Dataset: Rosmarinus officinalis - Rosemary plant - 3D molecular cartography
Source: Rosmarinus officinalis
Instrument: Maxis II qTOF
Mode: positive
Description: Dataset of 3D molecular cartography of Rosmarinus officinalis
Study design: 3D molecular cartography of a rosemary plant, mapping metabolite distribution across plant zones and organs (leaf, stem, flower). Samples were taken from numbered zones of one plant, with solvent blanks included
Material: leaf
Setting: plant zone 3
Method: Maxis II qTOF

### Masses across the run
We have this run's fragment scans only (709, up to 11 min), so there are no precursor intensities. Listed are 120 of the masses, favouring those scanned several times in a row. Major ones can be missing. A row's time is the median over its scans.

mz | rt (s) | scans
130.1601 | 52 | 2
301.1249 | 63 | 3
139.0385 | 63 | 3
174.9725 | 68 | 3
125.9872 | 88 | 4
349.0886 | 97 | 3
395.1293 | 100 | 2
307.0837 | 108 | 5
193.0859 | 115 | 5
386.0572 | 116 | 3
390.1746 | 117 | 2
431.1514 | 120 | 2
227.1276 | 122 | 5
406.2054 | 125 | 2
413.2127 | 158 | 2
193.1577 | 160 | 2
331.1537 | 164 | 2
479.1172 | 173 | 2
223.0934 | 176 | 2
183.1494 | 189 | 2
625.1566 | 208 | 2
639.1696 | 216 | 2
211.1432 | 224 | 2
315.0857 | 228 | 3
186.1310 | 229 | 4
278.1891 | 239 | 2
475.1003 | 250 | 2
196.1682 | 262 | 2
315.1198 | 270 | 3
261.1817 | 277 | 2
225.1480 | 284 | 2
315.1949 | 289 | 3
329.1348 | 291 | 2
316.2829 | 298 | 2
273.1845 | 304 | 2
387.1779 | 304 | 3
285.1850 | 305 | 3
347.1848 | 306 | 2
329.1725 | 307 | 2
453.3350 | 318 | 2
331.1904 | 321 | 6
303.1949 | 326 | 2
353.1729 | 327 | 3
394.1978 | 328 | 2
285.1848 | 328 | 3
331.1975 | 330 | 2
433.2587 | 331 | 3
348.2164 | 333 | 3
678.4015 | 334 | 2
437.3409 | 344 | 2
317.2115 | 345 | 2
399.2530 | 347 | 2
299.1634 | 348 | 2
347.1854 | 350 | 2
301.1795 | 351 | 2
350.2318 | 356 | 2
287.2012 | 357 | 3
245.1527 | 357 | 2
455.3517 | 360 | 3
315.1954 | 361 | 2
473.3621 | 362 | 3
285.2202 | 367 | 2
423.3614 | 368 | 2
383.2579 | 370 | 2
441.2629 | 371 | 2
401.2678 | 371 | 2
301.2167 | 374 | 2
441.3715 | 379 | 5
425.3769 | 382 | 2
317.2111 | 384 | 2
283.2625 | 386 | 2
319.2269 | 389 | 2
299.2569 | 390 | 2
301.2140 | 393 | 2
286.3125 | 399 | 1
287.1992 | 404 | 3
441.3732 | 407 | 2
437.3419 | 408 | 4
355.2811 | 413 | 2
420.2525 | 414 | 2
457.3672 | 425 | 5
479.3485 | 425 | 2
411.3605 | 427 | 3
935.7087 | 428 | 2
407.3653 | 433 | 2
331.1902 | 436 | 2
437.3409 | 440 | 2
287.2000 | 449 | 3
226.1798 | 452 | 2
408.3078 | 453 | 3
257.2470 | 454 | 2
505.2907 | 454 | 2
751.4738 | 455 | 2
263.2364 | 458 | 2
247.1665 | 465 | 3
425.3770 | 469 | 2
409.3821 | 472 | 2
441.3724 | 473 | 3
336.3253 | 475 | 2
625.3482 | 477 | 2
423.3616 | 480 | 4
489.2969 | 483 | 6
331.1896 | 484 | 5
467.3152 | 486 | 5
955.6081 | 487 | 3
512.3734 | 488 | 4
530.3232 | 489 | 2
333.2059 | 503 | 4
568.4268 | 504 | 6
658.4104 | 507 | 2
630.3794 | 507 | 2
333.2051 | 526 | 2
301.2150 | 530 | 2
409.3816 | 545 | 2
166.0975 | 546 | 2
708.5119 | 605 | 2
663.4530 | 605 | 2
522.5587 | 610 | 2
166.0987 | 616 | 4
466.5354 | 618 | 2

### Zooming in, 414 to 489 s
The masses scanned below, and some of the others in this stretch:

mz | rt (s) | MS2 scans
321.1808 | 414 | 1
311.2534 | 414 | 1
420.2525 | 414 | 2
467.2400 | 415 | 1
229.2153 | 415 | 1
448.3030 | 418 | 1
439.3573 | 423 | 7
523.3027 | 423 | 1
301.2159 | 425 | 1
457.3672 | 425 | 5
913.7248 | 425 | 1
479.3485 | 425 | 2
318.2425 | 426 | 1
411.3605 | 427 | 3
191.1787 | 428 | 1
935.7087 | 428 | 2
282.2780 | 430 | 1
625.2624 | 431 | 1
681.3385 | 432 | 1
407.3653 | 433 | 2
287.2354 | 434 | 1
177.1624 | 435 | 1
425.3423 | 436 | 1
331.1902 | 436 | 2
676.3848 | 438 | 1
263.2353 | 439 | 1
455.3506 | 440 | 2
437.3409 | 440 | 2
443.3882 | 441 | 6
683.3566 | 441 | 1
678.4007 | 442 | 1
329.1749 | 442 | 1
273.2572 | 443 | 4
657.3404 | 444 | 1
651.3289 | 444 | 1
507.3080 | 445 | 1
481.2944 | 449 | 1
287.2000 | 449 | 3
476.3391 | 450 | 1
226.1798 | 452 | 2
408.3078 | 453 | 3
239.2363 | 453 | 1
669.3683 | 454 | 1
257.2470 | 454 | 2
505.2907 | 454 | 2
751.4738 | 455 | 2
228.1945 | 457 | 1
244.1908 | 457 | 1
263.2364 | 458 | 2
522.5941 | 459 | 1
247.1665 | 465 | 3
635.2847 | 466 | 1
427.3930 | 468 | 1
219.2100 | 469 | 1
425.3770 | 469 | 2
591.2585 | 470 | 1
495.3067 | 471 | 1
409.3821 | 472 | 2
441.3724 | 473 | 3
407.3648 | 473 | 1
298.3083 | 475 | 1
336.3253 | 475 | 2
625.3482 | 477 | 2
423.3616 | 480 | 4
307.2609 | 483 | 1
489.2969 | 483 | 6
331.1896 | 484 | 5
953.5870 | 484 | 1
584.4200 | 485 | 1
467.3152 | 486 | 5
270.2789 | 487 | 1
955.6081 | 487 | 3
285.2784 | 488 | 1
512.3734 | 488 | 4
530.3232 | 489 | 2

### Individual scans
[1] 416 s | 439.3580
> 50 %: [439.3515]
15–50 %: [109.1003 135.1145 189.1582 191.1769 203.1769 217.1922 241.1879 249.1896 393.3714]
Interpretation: By mass alone: 109.1003 C8H13+.

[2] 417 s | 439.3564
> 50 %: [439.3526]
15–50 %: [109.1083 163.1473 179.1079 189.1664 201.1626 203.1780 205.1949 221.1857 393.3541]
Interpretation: By mass alone: 163.1473 C12H19+.

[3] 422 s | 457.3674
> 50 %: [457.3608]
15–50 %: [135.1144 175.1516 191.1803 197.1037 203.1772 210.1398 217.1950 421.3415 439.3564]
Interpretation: Losses from the precursor: H2O to 439.3564.

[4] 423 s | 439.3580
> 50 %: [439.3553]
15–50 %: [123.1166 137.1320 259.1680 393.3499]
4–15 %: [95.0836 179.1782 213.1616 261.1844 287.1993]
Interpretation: Ion formula C30H47O2+; adduct and structure open. Confidence 1.00.
Peak formulas, by exact mass:
- 123.1166 C9H15+
- 137.1320 C10H17+
- 179.1782 C13H23+
- 259.1680 C17H23O2+
- 261.1844 C17H25O2+
- 287.1993 C19H27O2+
- 393.3499 C29H45+
- 439.3553 C30H47O2+ precursor

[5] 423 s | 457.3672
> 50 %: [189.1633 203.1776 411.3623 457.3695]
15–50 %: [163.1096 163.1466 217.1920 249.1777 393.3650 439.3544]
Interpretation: Ion formula C30H49O3+; adduct and structure open.

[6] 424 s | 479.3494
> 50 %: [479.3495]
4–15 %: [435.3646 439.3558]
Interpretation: Ion formula C30H48NaO3+; adduct and structure open. Another ion of the same compound would help confirm this. Confidence 0.90.

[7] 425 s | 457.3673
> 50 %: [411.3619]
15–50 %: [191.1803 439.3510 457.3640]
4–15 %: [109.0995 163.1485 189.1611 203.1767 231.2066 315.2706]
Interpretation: Ion formula C30H49O3+; adduct and structure open. A better scan would help confirm this. Confidence 0.98.
Chance of each structure for C30H48O3 [M+H]+:
- 0.13 Betulinic Acid, C=C(C)C1CCC2(C(=O)O)CCC3(C)C(CCC4C5(C)CCC(O)C(C)(C)C5CCC43C)C12
- 0.03 Ursolic acid, CC1CCC2(C(=O)O)CCC3(C)C(=CCC4C5(C)CCC(O)C(C)(C)C5CCC43C)C2C1C
- 0.84 not listed
Peak formulas, by exact mass:
- 163.1485 C12H19+
- 411.3619 C29H47O+
- 457.3640 C30H49O3+ precursor

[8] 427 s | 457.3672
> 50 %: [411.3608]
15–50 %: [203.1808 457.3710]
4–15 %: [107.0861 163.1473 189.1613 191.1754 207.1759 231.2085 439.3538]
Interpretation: Ion formula C30H49O3+; adduct and structure open. A better scan would help confirm this. Confidence 0.98.
Chance of each structure for C30H48O3 [M+H]+:
- 0.13 Betulinic Acid, C=C(C)C1CCC2(C(=O)O)CCC3(C)C(CCC4C5(C)CCC(O)C(C)(C)C5CCC43C)C12
- 0.03 Ursolic acid, CC1CCC2(C(=O)O)CCC3(C)C(=CCC4C5(C)CCC(O)C(C)(C)C5CCC43C)C2C1C
- 0.84 not listed
Peak formulas, by exact mass:
- 107.0861 C8H11+
- 163.1473 C12H19+
- 411.3608 C29H47O+
- 439.3538 C30H47O2+
- 457.3710 C30H49O3+ precursor

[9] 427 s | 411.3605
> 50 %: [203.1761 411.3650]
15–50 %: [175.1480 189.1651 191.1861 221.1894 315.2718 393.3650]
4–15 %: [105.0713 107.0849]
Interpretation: By mass alone: 107.0849 C8H11+.

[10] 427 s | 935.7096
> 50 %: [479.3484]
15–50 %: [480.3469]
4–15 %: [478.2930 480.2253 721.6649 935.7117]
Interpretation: Ion formula probably C60H96NaO6+. A better scan would help confirm this. Confidence 0.74.

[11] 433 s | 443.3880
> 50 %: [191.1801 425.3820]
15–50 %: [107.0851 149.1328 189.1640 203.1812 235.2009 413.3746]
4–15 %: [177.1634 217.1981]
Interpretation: Ion C30H51O2+, likely [M+H]+ of C30H50O2; structure open. Confidence 0.81. Likely class: Prenol lipids.
Chance of each structure:
- 0.17 Betulin, C=C(C)C1CCC2(CO)CCC3(C)C(CCC4C5(C)CCC(O)C(C)(C)C5CCC43C)C12 as [M+H]+
- 0.06 CC1(CO)CCC2(C)CCC3(C)C(=CCC4C5(C)CCC(O)C(C)(C)C5CCC43C)C2C1 as [M+H]+
- 0.04 CC1C2C3CCC4C5(C)CCC(O)C(C)(C)C5CCC4(C)C3(C)CCC2(CO)CCC1(C)O as [M+H-H2O]+
- 0.73 not listed
Peak formulas, by exact mass:
- 107.0851 C8H11+
- 149.1328 C11H17+
- 177.1634 C13H21+
- 189.1640 C14H21+
- 191.1801 C14H23+
- 413.3746 C29H49O+

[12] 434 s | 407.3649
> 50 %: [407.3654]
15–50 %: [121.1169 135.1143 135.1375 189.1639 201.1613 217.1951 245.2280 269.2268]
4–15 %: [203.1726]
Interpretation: Ion formula probably C30H47+. A better scan would help confirm this.

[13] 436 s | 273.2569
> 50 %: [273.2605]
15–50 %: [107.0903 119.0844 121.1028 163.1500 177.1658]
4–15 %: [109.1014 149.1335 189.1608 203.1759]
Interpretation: By mass alone: 119.0844 C9H11+, 109.1014 C8H13+.

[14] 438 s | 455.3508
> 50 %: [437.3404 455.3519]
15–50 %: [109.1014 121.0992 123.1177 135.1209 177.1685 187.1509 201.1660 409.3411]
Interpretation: Ion formula C30H47O3+; adduct and structure open.

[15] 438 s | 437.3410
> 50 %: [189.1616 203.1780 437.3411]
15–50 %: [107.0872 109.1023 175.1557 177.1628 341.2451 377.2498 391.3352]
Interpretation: Ion formula C30H45O2+; adduct and structure open.

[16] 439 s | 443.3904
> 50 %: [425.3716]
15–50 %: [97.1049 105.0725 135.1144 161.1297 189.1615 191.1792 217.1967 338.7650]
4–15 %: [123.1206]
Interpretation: Ion formula C30H51O2+; adduct and structure open. A better scan would help confirm this. Some main peaks are unassigned, so the spectrum may be mixed.

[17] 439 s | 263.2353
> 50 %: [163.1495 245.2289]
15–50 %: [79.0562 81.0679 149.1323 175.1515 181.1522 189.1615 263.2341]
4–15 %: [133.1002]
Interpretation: Ion formula probably C18H31O+. Some main peaks are unassigned, so the spectrum may be mixed.

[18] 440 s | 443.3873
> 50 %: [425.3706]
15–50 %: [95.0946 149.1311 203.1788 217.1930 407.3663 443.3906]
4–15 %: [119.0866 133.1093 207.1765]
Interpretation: Ion C30H51O2+, likely [M+H]+ of C30H50O2; structure open.

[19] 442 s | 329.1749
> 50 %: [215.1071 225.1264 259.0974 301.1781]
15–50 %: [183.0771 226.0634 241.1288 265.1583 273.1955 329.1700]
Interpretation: Ion formula C20H25O4+; adduct and structure open.

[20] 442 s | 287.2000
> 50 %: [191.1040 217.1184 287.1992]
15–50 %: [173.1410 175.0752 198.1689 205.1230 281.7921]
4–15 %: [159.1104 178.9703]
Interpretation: Ion formula probably C19H27O2+.

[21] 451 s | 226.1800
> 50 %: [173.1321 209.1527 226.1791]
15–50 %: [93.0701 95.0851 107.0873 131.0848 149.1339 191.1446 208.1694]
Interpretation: Ion formula C13H24NO2+; adduct and structure open. Confidence 0.99.
Peak formulas, by exact mass:
- 93.0701 C7H9+
- 95.0851 C7H11+
- 131.0848 C10H11+
- 173.1321 C13H17+
- 208.1694 C13H22NO+
- 209.1527 C13H21O2+
- 226.1791 C13H24NO2+ precursor

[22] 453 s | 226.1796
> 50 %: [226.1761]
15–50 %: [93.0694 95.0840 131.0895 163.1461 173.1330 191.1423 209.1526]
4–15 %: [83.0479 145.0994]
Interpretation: Losses from the precursor: NH3 to 209.1526, H2O + NH3 to 191.1423. By mass alone: 93.0694 C7H9+.

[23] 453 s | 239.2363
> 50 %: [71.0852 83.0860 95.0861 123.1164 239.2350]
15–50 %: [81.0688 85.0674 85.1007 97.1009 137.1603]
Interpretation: Ion formula C16H31O+; adduct and structure open. Confidence 1.00. Likely class: Fatty Acyls.
Peak formulas, by exact mass:
- 71.0852 C5H11+
- 81.0688 C6H9+
- 83.0860 C6H11+
- 85.1007 C6H13+
- 95.0861 C7H11+
- 97.1009 C7H13+
- 123.1164 C9H15+
- 239.2350 C16H31O+ precursor

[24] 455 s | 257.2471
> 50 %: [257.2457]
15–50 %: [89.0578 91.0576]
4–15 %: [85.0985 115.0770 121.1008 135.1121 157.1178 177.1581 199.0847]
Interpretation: Ion C16H33O2+, likely [M+H]+ of C16H32O2; structure open.

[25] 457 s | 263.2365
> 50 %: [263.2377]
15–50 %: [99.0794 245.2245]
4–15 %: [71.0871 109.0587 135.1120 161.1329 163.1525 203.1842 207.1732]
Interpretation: Ion formula C18H31O+; adduct and structure open. Confidence 0.92.
Peak formulas, by exact mass:
- 99.0794 C6H11O+
- 161.1329 C12H17+
- 207.1732 C14H23O+
- 245.2245 C18H29+
- 263.2377 C18H31O+ precursor

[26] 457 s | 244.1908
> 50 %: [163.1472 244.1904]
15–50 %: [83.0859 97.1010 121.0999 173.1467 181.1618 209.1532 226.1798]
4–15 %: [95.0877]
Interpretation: Ion C13H26NO3+, likely [M+H]+ of C13H25NO3; structure open. Confidence 0.91.
Chance of each structure for C13H25NO3 [M+H]+:
- 0.13 N-Undecanoylglycine, CCCCCCCCCCC(=O)NCC(=O)O
- 0.87 not listed
Peak formulas, by exact mass:
- 83.0859 C6H11+
- 97.1010 C7H13+
- 121.0999 C9H13+
- 163.1472 C12H19+
- 209.1532 C13H21O2+
- 226.1798 C13H24NO2+
- 244.1904 C13H26NO3+ precursor

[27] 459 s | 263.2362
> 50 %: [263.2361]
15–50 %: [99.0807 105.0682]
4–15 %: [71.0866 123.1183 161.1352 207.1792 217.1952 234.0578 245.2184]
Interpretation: Ion formula probably C18H31O+. A better scan would help confirm this.

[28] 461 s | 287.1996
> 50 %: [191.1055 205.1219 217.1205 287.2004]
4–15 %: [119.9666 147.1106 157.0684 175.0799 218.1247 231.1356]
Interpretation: Ion formula C19H27O2+; adduct and structure open. A better scan would help confirm this. Confidence 0.95.
Peak formulas, by exact mass:
- 191.1055 C12H15O2+
- 205.1219 C13H17O2+
- 217.1205 C14H17O2+
- 287.2004 C19H27O2+ precursor

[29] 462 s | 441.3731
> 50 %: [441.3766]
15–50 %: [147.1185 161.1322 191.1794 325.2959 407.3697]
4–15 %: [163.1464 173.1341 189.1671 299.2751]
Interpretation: By mass alone: 161.1322 C12H17+.

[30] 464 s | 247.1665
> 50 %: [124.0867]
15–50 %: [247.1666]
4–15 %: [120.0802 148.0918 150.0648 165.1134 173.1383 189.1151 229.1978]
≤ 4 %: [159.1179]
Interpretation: Ion formula C12H19N6+; adduct and structure open. A better scan would help confirm this. Confidence 0.97.
Peak formulas, by exact mass:
- 120.0802 C8H10N+
- 124.0867 C6H10N3+
- 165.1134 C8H13N4+
- 247.1666 C12H19N6+ precursor

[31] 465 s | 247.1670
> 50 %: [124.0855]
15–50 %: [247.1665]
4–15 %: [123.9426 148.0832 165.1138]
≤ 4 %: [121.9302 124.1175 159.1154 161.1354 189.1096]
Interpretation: Ion formula C12H19N6+; adduct and structure open. A better scan would help confirm this.

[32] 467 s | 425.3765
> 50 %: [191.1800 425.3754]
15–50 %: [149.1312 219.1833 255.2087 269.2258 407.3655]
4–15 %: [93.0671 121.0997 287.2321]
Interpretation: Ion formula C30H49O+; adduct and structure open. Confidence 0.99. Likely class: Prenol lipids.
Chance of each structure:
- 0.18 Lupenone, C=C(C)C1CCC2(C)CCC3(C)C(CCC4C5(C)CCC(=O)C(C)(C)C5CCC43C)C12 as [M+H]+
- 0.04 Uvaol, CC1CCC2(CO)CCC3(C)C(=CCC4C5(C)CCC(O)C(C)(C)C5CCC43C)C2C1C as [M+H-H2O]+
- 0.78 not listed
Peak formulas, by exact mass:
- 149.1312 C11H17+
- 191.1800 C14H23+
- 255.2087 C19H27+
- 269.2258 C20H29+
- 407.3655 C30H47+
- 425.3754 C30H49O+ precursor

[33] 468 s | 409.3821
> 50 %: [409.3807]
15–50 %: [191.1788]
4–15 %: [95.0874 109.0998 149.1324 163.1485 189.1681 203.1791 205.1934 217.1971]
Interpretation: Ion formula C30H49+; adduct and structure open. Confidence 1.00.
Peak formulas, by exact mass:
- 149.1324 C11H17+
- 163.1485 C12H19+
- 191.1788 C14H23+
- 203.1791 C15H23+
- 205.1934 C15H25+
- 409.3807 C30H49+ precursor

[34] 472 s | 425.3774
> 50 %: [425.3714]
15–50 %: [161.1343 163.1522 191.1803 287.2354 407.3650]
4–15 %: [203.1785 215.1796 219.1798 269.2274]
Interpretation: Losses from the precursor: H2O to 407.3650.

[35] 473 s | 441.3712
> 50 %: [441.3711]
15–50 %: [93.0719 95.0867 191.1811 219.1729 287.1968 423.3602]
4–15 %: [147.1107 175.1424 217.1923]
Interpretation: Ion formula C30H49O2+; adduct and structure open.

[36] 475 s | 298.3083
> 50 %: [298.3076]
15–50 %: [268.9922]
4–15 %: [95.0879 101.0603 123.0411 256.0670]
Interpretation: Ion formula probably C19H40NO+. A better scan would help confirm this.

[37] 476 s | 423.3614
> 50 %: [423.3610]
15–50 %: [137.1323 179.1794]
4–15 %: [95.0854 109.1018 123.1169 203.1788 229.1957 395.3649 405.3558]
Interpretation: Ion formula C30H47O+; adduct and structure open. Confidence 0.98.
Peak formulas, by exact mass:
- 95.0854 C7H11+
- 109.1018 C8H13+
- 123.1169 C9H15+
- 137.1323 C10H17+
- 179.1794 C13H23+
- 203.1788 C15H23+
- 229.1957 C17H25+
- 395.3649 C29H47+
- 423.3610 C30H47O+ precursor

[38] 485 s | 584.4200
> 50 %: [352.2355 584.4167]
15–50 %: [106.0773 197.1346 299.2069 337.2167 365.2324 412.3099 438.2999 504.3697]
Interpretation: No confident match or formula.

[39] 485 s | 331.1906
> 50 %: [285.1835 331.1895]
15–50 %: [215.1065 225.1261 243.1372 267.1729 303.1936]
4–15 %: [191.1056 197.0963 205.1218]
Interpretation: [M+H]+ of carnosol (C20H26O4); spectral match. CC(C)c1cc2c(c(O)c1O)C13CCCC(C)(C)C1CC2OC3=O.
Peak formulas, by exact mass:
- 191.1056 C12H15O2+
- 197.0963 C14H13O+
- 205.1218 C13H17O2+
- 215.1065 C14H15O2+
- 225.1261 C16H17O+
- 243.1372 C16H19O2+
- 267.1729 C19H23O+
- 285.1835 C19H25O2+
- 303.1936 C19H27O3+
- 331.1895 C20H27O4+ precursor

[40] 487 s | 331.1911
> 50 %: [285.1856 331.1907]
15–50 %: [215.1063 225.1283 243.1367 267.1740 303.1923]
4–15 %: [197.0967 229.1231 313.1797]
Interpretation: carnosol, C20H26O4, [M+H]+, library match (level 2). SMILES CC(C)c1cc2c(c(O)c1O)C13CCCC(C)(C)C1CC2OC3=O.
Peak formulas, by exact mass:
- 197.0967 C14H13O+
- 215.1063 C14H15O2+
- 229.1231 C15H17O2+
- 243.1367 C16H19O2+
- 267.1740 C19H23O+
- 285.1856 C19H25O2+
- 313.1797 C20H25O3+
- 331.1907 C20H27O4+ precursor

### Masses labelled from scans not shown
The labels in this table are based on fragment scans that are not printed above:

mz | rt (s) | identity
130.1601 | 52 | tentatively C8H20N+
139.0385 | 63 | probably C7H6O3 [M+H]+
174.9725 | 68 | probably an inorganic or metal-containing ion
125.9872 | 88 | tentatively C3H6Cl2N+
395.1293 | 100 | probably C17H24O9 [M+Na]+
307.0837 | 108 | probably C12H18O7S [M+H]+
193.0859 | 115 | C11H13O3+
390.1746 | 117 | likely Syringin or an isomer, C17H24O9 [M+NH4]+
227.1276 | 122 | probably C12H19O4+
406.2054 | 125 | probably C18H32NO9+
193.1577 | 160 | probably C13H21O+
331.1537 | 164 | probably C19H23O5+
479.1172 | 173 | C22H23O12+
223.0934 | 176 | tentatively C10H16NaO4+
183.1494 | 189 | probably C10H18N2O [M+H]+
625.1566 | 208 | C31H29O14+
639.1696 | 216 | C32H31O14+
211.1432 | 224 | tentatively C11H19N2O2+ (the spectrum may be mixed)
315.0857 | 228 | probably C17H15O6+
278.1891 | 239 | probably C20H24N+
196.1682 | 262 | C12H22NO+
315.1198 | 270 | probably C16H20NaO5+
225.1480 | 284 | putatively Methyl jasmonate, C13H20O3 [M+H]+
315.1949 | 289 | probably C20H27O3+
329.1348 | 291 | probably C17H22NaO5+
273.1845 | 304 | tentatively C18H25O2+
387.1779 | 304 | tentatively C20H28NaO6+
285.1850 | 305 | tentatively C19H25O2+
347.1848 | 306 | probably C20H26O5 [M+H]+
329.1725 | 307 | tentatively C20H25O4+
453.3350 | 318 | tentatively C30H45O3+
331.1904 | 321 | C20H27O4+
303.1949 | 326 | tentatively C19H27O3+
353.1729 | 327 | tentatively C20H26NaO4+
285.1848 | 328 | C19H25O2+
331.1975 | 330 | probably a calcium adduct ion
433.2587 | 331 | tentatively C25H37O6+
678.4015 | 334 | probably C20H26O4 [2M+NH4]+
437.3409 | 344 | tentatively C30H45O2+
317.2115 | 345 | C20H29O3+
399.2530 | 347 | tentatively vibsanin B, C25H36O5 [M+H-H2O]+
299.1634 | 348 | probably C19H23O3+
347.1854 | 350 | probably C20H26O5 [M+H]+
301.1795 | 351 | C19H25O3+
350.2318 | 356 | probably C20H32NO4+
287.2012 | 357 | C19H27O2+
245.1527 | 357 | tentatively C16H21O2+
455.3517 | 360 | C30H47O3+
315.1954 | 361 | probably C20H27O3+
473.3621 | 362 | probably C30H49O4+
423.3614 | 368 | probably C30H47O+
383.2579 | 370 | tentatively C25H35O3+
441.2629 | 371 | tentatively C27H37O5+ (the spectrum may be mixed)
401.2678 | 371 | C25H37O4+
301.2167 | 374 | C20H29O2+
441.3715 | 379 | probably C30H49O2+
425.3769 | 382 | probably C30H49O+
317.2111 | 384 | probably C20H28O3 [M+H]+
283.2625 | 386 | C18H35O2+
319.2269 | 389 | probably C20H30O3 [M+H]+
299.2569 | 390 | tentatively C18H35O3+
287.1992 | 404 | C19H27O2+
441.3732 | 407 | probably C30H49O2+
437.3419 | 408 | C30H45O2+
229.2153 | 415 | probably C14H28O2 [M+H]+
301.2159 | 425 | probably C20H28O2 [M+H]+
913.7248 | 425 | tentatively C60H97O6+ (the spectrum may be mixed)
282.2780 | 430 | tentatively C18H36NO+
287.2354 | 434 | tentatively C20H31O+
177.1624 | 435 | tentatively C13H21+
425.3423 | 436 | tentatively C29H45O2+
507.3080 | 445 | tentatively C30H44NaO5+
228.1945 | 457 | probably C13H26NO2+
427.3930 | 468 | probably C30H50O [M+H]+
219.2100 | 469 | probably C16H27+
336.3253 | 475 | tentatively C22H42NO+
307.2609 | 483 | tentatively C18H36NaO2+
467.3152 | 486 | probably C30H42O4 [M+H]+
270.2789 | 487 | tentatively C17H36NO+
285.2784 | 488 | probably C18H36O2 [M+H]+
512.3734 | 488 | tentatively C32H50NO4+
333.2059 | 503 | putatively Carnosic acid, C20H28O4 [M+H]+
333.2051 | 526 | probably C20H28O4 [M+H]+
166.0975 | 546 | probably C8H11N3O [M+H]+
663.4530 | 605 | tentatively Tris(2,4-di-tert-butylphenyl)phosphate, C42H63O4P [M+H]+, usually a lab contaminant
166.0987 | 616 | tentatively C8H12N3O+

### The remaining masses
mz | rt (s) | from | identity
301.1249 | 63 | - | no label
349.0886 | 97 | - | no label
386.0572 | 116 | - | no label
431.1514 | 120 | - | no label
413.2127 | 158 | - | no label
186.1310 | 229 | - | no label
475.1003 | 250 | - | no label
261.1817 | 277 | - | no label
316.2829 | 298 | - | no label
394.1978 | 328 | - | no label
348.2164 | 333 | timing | probably [M+NH4]+ of the molecule that gives 678.4015 (C20H26O4)
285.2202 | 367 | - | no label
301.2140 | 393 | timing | probably [M+H-H2O]+ of the molecule that gives 319.2269 (C20H30O3)
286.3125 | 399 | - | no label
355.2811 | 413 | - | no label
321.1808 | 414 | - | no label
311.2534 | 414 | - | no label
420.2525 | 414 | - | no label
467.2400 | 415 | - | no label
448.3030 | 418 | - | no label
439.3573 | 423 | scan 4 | C30H47O2+
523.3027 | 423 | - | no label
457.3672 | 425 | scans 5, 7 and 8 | probably C30H49O3+
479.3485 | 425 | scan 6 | probably C30H48NaO3+
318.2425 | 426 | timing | probably [M+NH4]+ of the molecule that gives 301.2159 (C20H28O2)
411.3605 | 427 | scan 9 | no label
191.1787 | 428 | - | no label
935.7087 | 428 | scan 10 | tentatively C60H96NaO6+
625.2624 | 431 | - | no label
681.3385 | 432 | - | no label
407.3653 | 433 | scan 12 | tentatively C30H47+
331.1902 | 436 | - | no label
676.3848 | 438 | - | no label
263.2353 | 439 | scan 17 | tentatively C18H31O+ (the spectrum may be mixed)
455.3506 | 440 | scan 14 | probably C30H47O3+
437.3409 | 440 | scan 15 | probably C30H45O2+
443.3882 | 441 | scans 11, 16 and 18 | probably C30H50O2 [M+H]+
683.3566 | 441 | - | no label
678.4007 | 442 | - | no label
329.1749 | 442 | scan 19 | probably C20H25O4+
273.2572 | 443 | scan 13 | no label
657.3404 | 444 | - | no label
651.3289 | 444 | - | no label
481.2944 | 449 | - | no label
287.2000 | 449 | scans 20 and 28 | tentatively C19H27O2+
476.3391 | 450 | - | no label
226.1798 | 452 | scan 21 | C13H24NO2+
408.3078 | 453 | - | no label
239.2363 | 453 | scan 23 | C16H31O+
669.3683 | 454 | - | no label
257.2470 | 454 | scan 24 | probably C16H32O2 [M+H]+
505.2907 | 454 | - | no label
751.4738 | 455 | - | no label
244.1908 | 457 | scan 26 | probably C13H25NO3 [M+H]+
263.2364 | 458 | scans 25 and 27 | C18H31O+
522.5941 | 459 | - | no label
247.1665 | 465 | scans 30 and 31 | probably C12H19N6+
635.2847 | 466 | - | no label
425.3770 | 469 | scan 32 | C30H49O+
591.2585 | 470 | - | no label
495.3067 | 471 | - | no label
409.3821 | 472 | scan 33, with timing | probably [M+H-H2O]+ of the molecule that gives 427.3930 (C30H50O)
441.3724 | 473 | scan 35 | probably C30H49O2+
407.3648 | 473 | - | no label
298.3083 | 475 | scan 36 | tentatively C19H40NO+
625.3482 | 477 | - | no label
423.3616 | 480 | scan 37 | C30H47O+
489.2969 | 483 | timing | probably [M+Na]+ of the molecule that gives 467.3152 (C30H42O4)
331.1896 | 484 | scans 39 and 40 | putatively carnosol, C20H26O4 [M+H]+
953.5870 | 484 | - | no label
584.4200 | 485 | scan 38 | no label
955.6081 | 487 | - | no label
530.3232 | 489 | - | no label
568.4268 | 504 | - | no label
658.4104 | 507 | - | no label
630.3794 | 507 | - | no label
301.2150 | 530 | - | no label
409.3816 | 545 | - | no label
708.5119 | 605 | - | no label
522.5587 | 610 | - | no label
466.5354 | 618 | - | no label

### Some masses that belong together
- At 334 s, 2 masses probably come from one molecule, C20H26O4: 678.4015 [2M+NH4]+ and 348.2164 [M+NH4]+.
- At 389 s, 2 masses probably come from one molecule, C20H30O3: 319.2269 [M+H]+ and 301.2140 [M+H-H2O]+.
- At 425 s, 2 masses probably come from one molecule, C20H28O2: 301.2159 [M+H]+ and 318.2425 [M+NH4]+.
- At 468 s, 2 masses probably come from one molecule, C30H50O: 427.3930 [M+H]+ and 409.3821 [M+H-H2O]+.
- At 486 s, 2 masses probably come from one molecule, C30H42O4: 467.3152 [M+H]+ and 489.2969 [M+Na]+.